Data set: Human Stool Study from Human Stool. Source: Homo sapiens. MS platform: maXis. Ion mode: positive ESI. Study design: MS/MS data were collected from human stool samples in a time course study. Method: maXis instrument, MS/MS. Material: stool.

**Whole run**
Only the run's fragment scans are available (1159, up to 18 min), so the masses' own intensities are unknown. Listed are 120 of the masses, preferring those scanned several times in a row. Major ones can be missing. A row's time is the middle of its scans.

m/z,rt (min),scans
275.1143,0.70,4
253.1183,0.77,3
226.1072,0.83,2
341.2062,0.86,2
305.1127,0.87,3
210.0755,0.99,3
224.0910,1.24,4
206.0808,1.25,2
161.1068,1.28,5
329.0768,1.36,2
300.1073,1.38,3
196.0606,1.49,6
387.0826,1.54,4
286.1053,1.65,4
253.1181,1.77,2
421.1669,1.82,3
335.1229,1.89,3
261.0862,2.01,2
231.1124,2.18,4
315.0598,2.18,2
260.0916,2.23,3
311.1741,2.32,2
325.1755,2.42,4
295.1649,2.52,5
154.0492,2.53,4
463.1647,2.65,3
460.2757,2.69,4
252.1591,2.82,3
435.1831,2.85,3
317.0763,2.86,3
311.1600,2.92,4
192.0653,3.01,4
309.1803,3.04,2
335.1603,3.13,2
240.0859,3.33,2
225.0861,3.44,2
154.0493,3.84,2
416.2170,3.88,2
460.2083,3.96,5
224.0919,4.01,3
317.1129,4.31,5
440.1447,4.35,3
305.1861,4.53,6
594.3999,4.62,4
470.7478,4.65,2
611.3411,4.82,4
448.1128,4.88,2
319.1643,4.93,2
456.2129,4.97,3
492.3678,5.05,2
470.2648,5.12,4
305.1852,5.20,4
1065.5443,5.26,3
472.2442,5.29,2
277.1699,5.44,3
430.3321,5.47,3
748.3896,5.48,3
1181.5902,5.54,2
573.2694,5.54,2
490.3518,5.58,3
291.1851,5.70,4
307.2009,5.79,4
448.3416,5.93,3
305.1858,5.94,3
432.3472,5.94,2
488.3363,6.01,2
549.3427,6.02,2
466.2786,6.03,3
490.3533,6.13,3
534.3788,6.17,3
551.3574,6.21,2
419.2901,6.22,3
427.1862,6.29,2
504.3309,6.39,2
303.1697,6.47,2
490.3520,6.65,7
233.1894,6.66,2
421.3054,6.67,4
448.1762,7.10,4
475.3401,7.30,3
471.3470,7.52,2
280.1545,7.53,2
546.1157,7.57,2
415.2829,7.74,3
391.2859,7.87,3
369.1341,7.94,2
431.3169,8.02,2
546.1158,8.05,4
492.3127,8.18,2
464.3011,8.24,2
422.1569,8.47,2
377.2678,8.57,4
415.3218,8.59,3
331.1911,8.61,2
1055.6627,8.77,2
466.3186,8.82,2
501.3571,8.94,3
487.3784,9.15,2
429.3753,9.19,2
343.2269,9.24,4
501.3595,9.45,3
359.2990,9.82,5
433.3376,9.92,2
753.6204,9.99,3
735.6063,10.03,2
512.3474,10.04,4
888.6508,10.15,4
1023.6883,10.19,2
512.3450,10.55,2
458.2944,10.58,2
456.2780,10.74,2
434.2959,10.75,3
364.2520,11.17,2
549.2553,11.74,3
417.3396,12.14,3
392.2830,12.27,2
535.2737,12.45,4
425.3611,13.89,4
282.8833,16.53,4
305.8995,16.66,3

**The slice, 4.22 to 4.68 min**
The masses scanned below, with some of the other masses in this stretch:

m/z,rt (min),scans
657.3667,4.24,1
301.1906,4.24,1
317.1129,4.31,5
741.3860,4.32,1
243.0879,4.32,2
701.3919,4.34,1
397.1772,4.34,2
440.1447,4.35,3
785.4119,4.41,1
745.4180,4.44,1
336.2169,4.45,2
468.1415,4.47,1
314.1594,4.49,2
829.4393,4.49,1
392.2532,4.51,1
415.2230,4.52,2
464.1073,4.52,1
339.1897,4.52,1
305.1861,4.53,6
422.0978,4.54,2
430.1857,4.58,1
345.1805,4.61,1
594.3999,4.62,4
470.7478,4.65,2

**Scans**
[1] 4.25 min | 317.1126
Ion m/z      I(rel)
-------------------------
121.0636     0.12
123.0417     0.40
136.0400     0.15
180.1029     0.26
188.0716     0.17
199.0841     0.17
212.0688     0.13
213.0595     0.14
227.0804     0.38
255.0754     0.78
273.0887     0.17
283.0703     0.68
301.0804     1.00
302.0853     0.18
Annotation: Best ion formula, uncertain: C16H17N2O5+. A better scan would help confirm this. (p = 0.71).
Assigned peaks: 121.0636 C8H9O+ | 136.0400 C7H6NO2+ | 180.1029 C10H14NO2+ | 188.0716 C11H10NO2+ | 199.0841 C9H13NO4+• | 212.0688 C13H10NO2+ | 227.0804 C13H11N2O2+ loss of C3H6O3 | 255.0754 C14H11N2O3+ loss of C2H6O2 | 273.0887 C14H13N2O4+ loss of C2H4O | 283.0703 C15H11N2O4+ | 301.0804 C15H13N2O5+ loss of CH4

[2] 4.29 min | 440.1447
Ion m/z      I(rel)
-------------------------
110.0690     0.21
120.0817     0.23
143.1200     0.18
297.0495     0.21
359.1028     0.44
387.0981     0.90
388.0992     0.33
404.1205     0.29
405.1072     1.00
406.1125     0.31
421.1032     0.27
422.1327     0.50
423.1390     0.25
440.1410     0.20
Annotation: Ion C22H22N3O7+, likely [M+H]+ of C22H21N3O7; structure open. (p = 0.73).
Assigned peaks: 120.0817 C8H10N+ | 297.0495 C15H9N2O5+ | 359.1028 C21H15N2O4+ | 387.0981 C22H15N2O5+ loss of 2 H2O + NH3 | 405.1072 C22H17N2O6+ loss of H2O + NH3 | 422.1327 C22H20N3O6+ loss of H2O | 423.1390 C22H21N3O6+• | 440.1410 C22H22N3O7+ (precursor)

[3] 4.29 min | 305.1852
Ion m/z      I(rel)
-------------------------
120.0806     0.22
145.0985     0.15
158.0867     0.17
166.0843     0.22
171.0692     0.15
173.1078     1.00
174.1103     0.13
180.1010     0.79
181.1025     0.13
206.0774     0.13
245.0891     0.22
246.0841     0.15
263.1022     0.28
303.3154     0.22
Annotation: By mass alone: 120.0806 C8H10N+. Commonly read as 120.0806 (phenylalanine immonium), though other structures fit. Formula candidates: C17H25N2O3+, score 0.08.

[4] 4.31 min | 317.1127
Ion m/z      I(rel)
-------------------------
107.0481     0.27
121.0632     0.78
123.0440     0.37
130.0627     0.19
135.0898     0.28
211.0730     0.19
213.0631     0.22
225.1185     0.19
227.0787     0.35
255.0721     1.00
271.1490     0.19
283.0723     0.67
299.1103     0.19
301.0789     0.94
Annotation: Best ion formula, uncertain: C16H17N2O5+. A better scan would help confirm this. Some main peaks are unassigned, so the spectrum may be mixed.

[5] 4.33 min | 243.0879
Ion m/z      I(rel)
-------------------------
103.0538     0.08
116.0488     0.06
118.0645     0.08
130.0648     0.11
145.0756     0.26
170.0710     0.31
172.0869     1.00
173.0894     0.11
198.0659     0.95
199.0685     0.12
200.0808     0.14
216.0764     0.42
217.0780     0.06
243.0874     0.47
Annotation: lumichrome, C12H10N4O2, [M+H]+, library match (level 2). SMILES Cc1cc2nc3[nH]c(=O)[nH]c(=O)c3nc2cc1C.
Assigned peaks: 103.0538 C8H7+ | 118.0645 C8H8N+ | 130.0648 C9H8N+ | 145.0756 C9H9N2+ loss of C3H2N2O2 | 170.0710 C10H8N3+ loss of C2H3NO2 | 172.0869 C10H10N3+ loss of C2HNO2 | 198.0659 C11H8N3O+ loss of CH3NO | 200.0808 C11H10N3O+ loss of HNCO | 216.0764 C11H10N3O2+ loss of HCN | 243.0874 C12H11N4O2+ (precursor)

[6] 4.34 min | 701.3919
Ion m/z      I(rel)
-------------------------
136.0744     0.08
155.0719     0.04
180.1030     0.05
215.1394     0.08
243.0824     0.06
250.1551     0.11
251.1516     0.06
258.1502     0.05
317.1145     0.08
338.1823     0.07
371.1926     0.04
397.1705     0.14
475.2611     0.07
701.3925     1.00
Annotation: Best ion formula, uncertain: C30H62NaO16+. Another ion of the same compound would help confirm this.

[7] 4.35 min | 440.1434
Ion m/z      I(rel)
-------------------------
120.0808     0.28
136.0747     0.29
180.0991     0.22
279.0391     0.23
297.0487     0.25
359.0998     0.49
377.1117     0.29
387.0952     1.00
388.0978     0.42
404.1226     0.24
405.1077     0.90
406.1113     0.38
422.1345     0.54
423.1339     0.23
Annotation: Ion C22H22N3O7+, likely [M+H]+ of C22H21N3O7; structure open. A better scan would help confirm this. (p = 0.72).
Assigned peaks: 120.0808 C8H10N+ | 136.0747 C8H10NO+ | 297.0487 C15H9N2O5+ | 377.1117 C21H17N2O5+ loss of CH5NO2 | 387.0952 C22H15N2O5+ loss of 2 H2O + NH3 | 404.1226 C22H18N3O5+ loss of 2 H2O | 405.1077 C22H17N2O6+ loss of H2O + NH3 | 422.1345 C22H20N3O6+ loss of H2O

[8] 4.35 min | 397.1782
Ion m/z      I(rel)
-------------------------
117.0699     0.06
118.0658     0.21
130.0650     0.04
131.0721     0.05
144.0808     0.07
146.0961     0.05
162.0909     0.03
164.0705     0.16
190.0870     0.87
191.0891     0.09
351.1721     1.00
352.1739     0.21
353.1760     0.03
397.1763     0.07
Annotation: [M+H]+ of Benazeprilat (C22H24N2O5); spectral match. O=C(O)CN1C(=O)C(NC(CCc2ccccc2)C(=O)O)CCc2ccccc21.
Assigned peaks: 117.0699 C9H9+ | 118.0658 C8H8N+ | 130.0650 C9H8N+ | 144.0808 C10H10N+ | 146.0961 C10H12N+ | 162.0909 C10H12NO+ | 164.0705 C9H10NO2+ | 190.0870 C11H12NO2+ | 351.1721 C21H23N2O3+ loss of CH2O2 | 397.1763 C22H25N2O5+ (precursor)

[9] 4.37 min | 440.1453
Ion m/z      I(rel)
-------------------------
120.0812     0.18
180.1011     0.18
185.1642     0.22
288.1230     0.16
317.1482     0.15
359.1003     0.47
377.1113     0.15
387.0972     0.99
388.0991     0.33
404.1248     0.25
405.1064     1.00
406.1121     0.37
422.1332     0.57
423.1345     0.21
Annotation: Ion C22H22N3O7+, likely [M+H]+ of C22H21N3O7; structure open. (p = 0.73).
Assigned peaks: 120.0812 C8H10N+ | 180.1011 C10H14NO2+ | 288.1230 C16H18NO4+ | 359.1003 C21H15N2O4+ | 377.1113 C21H17N2O5+ loss of CH5NO2 | 387.0972 C22H15N2O5+ loss of 2 H2O + NH3 | 404.1248 C22H18N3O5+ loss of 2 H2O | 405.1064 C22H17N2O6+ loss of H2O + NH3 | 422.1332 C22H20N3O6+ loss of H2O

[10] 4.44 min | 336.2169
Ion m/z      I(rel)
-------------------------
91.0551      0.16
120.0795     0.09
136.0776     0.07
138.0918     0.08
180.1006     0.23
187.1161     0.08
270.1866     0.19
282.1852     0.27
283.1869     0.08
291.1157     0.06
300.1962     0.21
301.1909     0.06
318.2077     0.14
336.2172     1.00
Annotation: Best ion formula, uncertain: C19H30NO4+. (p = 0.87).
Assigned peaks: 91.0551 C7H7+ | 120.0795 C8H10N+ | 138.0918 C8H12NO+ | 180.1006 C10H14NO2+ | 270.1866 C18H24NO+ | 282.1852 C19H24NO+ loss of 3 H2O | 300.1962 C19H26NO2+ loss of 2 H2O | 318.2077 C19H28NO3+ loss of H2O | 336.2172 C19H30NO4+ (precursor)

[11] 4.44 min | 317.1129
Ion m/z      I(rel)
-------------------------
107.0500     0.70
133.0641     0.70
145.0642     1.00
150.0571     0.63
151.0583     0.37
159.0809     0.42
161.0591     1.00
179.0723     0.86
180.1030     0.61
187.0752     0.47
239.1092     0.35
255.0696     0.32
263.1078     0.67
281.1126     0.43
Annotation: Best ion formula, uncertain: C16H17N2O5+. A better scan would help confirm this. (p = 0.60).
Assigned peaks: 107.0500 C7H7O+ | 133.0641 C9H9O+ | 145.0642 C10H9O+ | 159.0809 C11H11O+ | 161.0591 C10H9O2+ | 179.0723 C13H9N+• | 180.1030 C10H14NO2+ | 187.0752 C12H11O2+

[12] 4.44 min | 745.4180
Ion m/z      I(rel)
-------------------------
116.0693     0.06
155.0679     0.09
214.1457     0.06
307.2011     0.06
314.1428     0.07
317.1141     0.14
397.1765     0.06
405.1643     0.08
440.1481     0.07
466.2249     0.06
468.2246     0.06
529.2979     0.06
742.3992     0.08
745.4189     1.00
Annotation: Best ion formula, uncertain: C32H66NaO17+. A better scan would help confirm this.

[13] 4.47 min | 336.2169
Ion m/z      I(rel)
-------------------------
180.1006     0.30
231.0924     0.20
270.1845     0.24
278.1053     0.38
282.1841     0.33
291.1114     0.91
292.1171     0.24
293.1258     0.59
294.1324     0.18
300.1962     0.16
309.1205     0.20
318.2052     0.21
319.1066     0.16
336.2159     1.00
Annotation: Best ion formula, uncertain: C19H30NO4+. Some main peaks are unassigned, so the spectrum may be mixed.

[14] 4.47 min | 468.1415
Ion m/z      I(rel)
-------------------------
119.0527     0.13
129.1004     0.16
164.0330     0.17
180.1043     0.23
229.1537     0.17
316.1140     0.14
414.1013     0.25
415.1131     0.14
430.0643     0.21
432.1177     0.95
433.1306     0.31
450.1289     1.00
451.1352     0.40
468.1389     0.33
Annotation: Losses from the precursor: H2O to 450.1289, 2 H2O to 432.1177.

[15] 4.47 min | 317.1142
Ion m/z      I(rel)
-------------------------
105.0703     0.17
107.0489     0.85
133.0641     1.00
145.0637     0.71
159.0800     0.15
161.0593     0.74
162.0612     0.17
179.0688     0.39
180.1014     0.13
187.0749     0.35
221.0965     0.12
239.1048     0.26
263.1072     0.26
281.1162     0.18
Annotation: Best ion formula, uncertain: C16H17N2O5+. A better scan would help confirm this. (p = 0.59).
Assigned peaks: 105.0703 C8H9+ | 107.0489 C7H7O+ | 133.0641 C9H9O+ | 145.0637 C10H9O+ | 159.0800 C11H11O+ | 161.0593 C10H9O2+ | 179.0688 C10H11O3+ | 180.1014 C10H14NO2+ | 187.0749 C12H11O2+

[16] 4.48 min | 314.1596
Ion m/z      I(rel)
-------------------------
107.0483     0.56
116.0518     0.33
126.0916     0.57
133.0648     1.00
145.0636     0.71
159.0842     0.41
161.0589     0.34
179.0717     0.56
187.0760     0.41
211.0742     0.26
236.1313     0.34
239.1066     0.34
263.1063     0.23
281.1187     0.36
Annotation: Best ion formula, uncertain: C15H24NO6+. (p = 0.51).
Assigned peaks: 107.0483 C7H7O+ | 126.0916 C7H12NO+ | 133.0648 C9H9O+ | 145.0636 C10H9O+ | 161.0589 C10H9O2+ | 179.0717 C13H9N+• | 187.0760 C12H11O2+ | 211.0742 C14H11O2+

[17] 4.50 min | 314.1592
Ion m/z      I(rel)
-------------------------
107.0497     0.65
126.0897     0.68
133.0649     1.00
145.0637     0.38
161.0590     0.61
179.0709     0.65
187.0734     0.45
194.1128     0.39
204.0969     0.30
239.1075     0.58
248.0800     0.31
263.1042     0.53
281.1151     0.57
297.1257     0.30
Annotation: By mass alone: 107.0497 C7H7O+.

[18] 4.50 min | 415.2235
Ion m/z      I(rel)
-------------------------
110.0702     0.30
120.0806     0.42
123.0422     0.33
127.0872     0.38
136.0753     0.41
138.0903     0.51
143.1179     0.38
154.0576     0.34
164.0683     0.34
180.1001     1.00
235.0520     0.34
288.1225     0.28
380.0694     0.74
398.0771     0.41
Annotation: By mass alone: 127.0872 C6H11N2O+, 120.0806 C8H10N+. Commonly read as 120.0806 (phenylalanine immonium), though other structures fit.

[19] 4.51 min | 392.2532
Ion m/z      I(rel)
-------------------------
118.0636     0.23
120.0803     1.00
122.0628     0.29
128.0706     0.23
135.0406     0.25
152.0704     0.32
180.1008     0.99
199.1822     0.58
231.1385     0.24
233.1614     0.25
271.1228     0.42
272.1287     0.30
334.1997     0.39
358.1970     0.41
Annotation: Best ion formula, uncertain: C21H34N3O4+. A better scan would help confirm this. (p = 0.63).
Assigned peaks: 120.0803 C8H10N+ | 128.0706 C6H10NO2+ | 135.0406 C3H7N2O4+ | 152.0704 C8H10NO2+ | 180.1008 C10H14NO2+ | 231.1385 C15H19O2+ | 334.1997 C19H28NO4+ loss of C2H6N2
Structure candidates for C21H33N3O4 [M+H]+, most likely first: 10% Phe-Ile-Ile, CCC(C)C(NC(=O)C(NC(=O)C(N)Cc1ccccc1)C(C)CC)C(=O)O | 7% Phe-Leu-Ile, CCC(C)C(NC(=O)C(CC(C)C)NC(=O)C(N)Cc1ccccc1)C(=O)O | 83% other

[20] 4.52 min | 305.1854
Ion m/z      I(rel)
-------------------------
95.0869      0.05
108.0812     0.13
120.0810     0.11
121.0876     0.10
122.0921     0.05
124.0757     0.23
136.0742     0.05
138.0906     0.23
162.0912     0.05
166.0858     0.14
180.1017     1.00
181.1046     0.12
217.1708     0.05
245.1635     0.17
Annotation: Ion formula C17H25N2O3+; adduct and structure open. (p = 0.98).
Assigned peaks: 108.0812 C7H10N+ | 120.0810 C8H10N+ | 121.0876 C8H11N+• | 124.0757 C7H10NO+ | 138.0906 C8H12NO+ | 162.0912 C10H12NO+ | 166.0858 C9H12NO2+ | 180.1017 C10H14NO2+ | 217.1708 C14H21N2+ loss of C3H4O3 | 245.1635 C15H21N2O+ loss of C2H4O2

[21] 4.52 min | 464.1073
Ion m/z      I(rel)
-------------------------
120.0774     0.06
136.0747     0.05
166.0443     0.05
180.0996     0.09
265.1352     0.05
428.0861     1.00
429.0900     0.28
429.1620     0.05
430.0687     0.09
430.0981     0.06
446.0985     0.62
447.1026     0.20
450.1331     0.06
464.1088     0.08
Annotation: Losses from the precursor: 2 H2O to 428.0861. Formula candidates: C21H20F2N3O5S+, score 0.10.

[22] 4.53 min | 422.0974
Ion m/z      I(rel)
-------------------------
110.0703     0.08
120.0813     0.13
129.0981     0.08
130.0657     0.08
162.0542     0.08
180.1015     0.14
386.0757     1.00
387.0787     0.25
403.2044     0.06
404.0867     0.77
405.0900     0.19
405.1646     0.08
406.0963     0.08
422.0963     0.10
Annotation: Losses from the precursor: H2O to 404.0867, 2 H2O to 386.0757. By mass alone: 130.0657 C9H8N+, 120.0813 C8H10N+. Formula candidates: C19H15F3N3O5+, score 0.21.

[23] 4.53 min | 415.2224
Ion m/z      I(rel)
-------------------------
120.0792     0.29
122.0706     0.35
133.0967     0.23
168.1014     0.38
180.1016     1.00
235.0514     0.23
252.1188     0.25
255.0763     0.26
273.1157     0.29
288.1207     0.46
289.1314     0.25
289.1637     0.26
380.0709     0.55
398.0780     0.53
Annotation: Best ion formula, uncertain: C23H31N2O5+.

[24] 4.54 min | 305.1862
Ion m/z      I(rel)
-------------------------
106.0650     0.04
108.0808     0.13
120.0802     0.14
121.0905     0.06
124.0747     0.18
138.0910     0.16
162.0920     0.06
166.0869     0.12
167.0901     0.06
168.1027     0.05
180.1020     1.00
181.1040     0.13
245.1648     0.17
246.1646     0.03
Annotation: Ion formula C17H25N2O3+; adduct and structure open. (p = 0.98).
Assigned peaks: 108.0808 C7H10N+ | 120.0802 C8H10N+ | 124.0747 C7H10NO+ | 138.0910 C8H12NO+ | 162.0920 C10H12NO+ | 166.0869 C9H12NO2+ | 168.1027 C9H14NO2+ | 180.1020 C10H14NO2+ | 245.1648 C15H21N2O+ loss of C2H4O2

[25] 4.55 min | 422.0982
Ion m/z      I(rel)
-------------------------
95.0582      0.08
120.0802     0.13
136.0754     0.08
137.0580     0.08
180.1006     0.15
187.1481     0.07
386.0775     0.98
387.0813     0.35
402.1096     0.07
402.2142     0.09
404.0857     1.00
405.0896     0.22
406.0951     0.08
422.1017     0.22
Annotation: Losses from the precursor: H2O to 404.0857, 2 H2O to 386.0775. Formula candidates: C18H22ClNNaO7+, score 0.65; C17H22NNaO8P+, score 0.34. The first would be C18H22ClNO7 as [M+Na]+. Assuming C18H22ClNNaO7+: fragment formulas: 404.0857 C18H20ClNNaO6+, 187.1481 C14H19+, 137.0580 C6H10NaO2+, 136.0754 C8H10NO+, 120.0802 C8H10N+.

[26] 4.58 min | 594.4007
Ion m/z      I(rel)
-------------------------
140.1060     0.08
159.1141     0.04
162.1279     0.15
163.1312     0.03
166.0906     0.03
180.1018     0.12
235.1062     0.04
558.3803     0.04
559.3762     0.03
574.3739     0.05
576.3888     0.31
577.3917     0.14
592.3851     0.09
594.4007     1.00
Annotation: Best ion formula, uncertain: C33H56NO8+. (p = 0.77).
Assigned peaks: 140.1060 C8H14NO+ | 162.1279 C11H16N+ | 180.1018 C10H14NO2+ | 558.3803 C33H52NO6+ loss of 2 H2O | 576.3888 C33H54NO7+ loss of H2O | 594.4007 C33H56NO8+ (precursor)

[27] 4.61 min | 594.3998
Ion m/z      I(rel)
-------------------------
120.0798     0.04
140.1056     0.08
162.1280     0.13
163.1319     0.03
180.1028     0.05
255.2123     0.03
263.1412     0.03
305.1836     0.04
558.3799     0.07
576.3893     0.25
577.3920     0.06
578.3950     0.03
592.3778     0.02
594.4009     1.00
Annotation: Ion C33H56NO8+, likely [M+H]+ of C33H55NO8; structure open. (p = 0.86).
Assigned peaks: 120.0798 C8H10N+ | 162.1280 C11H16N+ | 180.1028 C10H14NO2+ | 255.2123 C19H27+ | 263.1412 C19H19O+ | 558.3799 C33H52NO6+ loss of 2 H2O | 576.3893 C33H54NO7+ loss of H2O | 594.4009 C33H56NO8+ (precursor)

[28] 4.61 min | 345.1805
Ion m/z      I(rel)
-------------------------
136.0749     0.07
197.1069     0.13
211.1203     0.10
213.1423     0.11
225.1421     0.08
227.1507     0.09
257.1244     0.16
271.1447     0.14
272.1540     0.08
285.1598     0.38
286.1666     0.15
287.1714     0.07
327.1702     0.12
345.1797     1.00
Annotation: [M+H]+ of C19H24N2O4; best candidate, uncertain: CC1=NC(=Cc2[nH]c(C)c(CCC(=O)O)c2C)C(C)=C1CCC(=O)O. (p = 0.52).
Assigned peaks: 136.0749 C8H10NO+ | 197.1069 C13H13N2+ | 211.1203 C11H17NO3+• | 271.1447 C16H19N2O2+ loss of C3H6O2 | 285.1598 C17H21N2O2+ loss of C2H4O2 | 286.1666 C17H22N2O2+• | 327.1702 C19H23N2O3+ loss of H2O | 345.1797 C19H25N2O4+ (precursor)
Structure candidates for C19H24N2O4 [M+H]+, most likely first: 52% CC1=NC(=Cc2[nH]c(C)c(CCC(=O)O)c2C)C(C)=C1CCC(=O)O | 3% CC1=NC(=Cc2[nH]c(C)c(CCC(=O)O)c2C)C(CCC(=O)O)=C1C (in silico) | 45% other

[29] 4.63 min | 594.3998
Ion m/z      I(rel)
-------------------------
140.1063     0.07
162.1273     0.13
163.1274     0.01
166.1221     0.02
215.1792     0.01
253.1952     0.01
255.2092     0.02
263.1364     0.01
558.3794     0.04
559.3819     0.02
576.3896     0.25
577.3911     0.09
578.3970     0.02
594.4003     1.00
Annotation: Ion C33H56NO8+, likely [M+H]+ of C33H55NO8; structure open. (p = 0.92). Likely class: Steroids and steroid derivatives.
Assigned peaks: 140.1063 C8H14NO+ | 162.1273 C11H16N+ | 166.1221 C10H16NO+ | 253.1952 C19H25+ | 255.2092 C19H27+ | 558.3794 C33H52NO6+ loss of 2 H2O | 576.3896 C33H54NO7+ loss of H2O | 594.4003 C33H56NO8+ (precursor)

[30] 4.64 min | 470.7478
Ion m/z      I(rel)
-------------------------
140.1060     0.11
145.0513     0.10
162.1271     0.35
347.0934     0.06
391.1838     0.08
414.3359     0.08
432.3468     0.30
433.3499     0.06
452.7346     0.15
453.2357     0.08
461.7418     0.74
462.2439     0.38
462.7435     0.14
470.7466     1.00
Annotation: Losses from the precursor: H2O to 452.7346. By mass alone: 162.1271 C11H16N+.

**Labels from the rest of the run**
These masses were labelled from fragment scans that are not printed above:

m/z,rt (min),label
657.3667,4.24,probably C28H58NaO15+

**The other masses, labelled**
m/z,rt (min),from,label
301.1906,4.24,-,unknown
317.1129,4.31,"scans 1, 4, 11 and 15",tentatively C16H17N2O5+
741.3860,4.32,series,"probably a PEG-type polymer or detergent, one of a series 44.026 Da apart in neutral mass"
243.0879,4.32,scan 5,"putatively lumichrome, C12H10N4O2 [M+H]+"
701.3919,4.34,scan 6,tentatively C30H62NaO16+
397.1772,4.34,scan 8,"putatively Benazeprilat, C22H24N2O5 [M+H]+"
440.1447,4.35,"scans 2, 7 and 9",probably C22H21N3O7 [M+H]+
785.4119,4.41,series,"probably a PEG-type polymer or detergent, one of a series 44.026 Da apart in neutral mass"
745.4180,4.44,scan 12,tentatively C32H66NaO17+
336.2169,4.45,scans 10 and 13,tentatively C19H30NO4+
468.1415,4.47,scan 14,unknown
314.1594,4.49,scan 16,tentatively C15H24NO6+
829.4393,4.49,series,"probably a PEG-type polymer or detergent, one of a series 44.026 Da apart in neutral mass"
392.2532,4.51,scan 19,tentatively C21H34N3O4+
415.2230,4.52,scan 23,tentatively C23H31N2O5+
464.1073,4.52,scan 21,unknown
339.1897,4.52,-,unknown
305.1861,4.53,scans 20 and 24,C17H25N2O3+
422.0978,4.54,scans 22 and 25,unknown
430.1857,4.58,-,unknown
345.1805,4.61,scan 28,"tentatively CC1=NC(=Cc2[nH]c(C)c(CCC(=O)O)c2C)C(C)=C1CCC(=O)O, C19H24N2O4 [M+H]+"
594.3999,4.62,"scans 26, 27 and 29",probably C33H55NO8 [M+H]+
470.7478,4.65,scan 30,unknown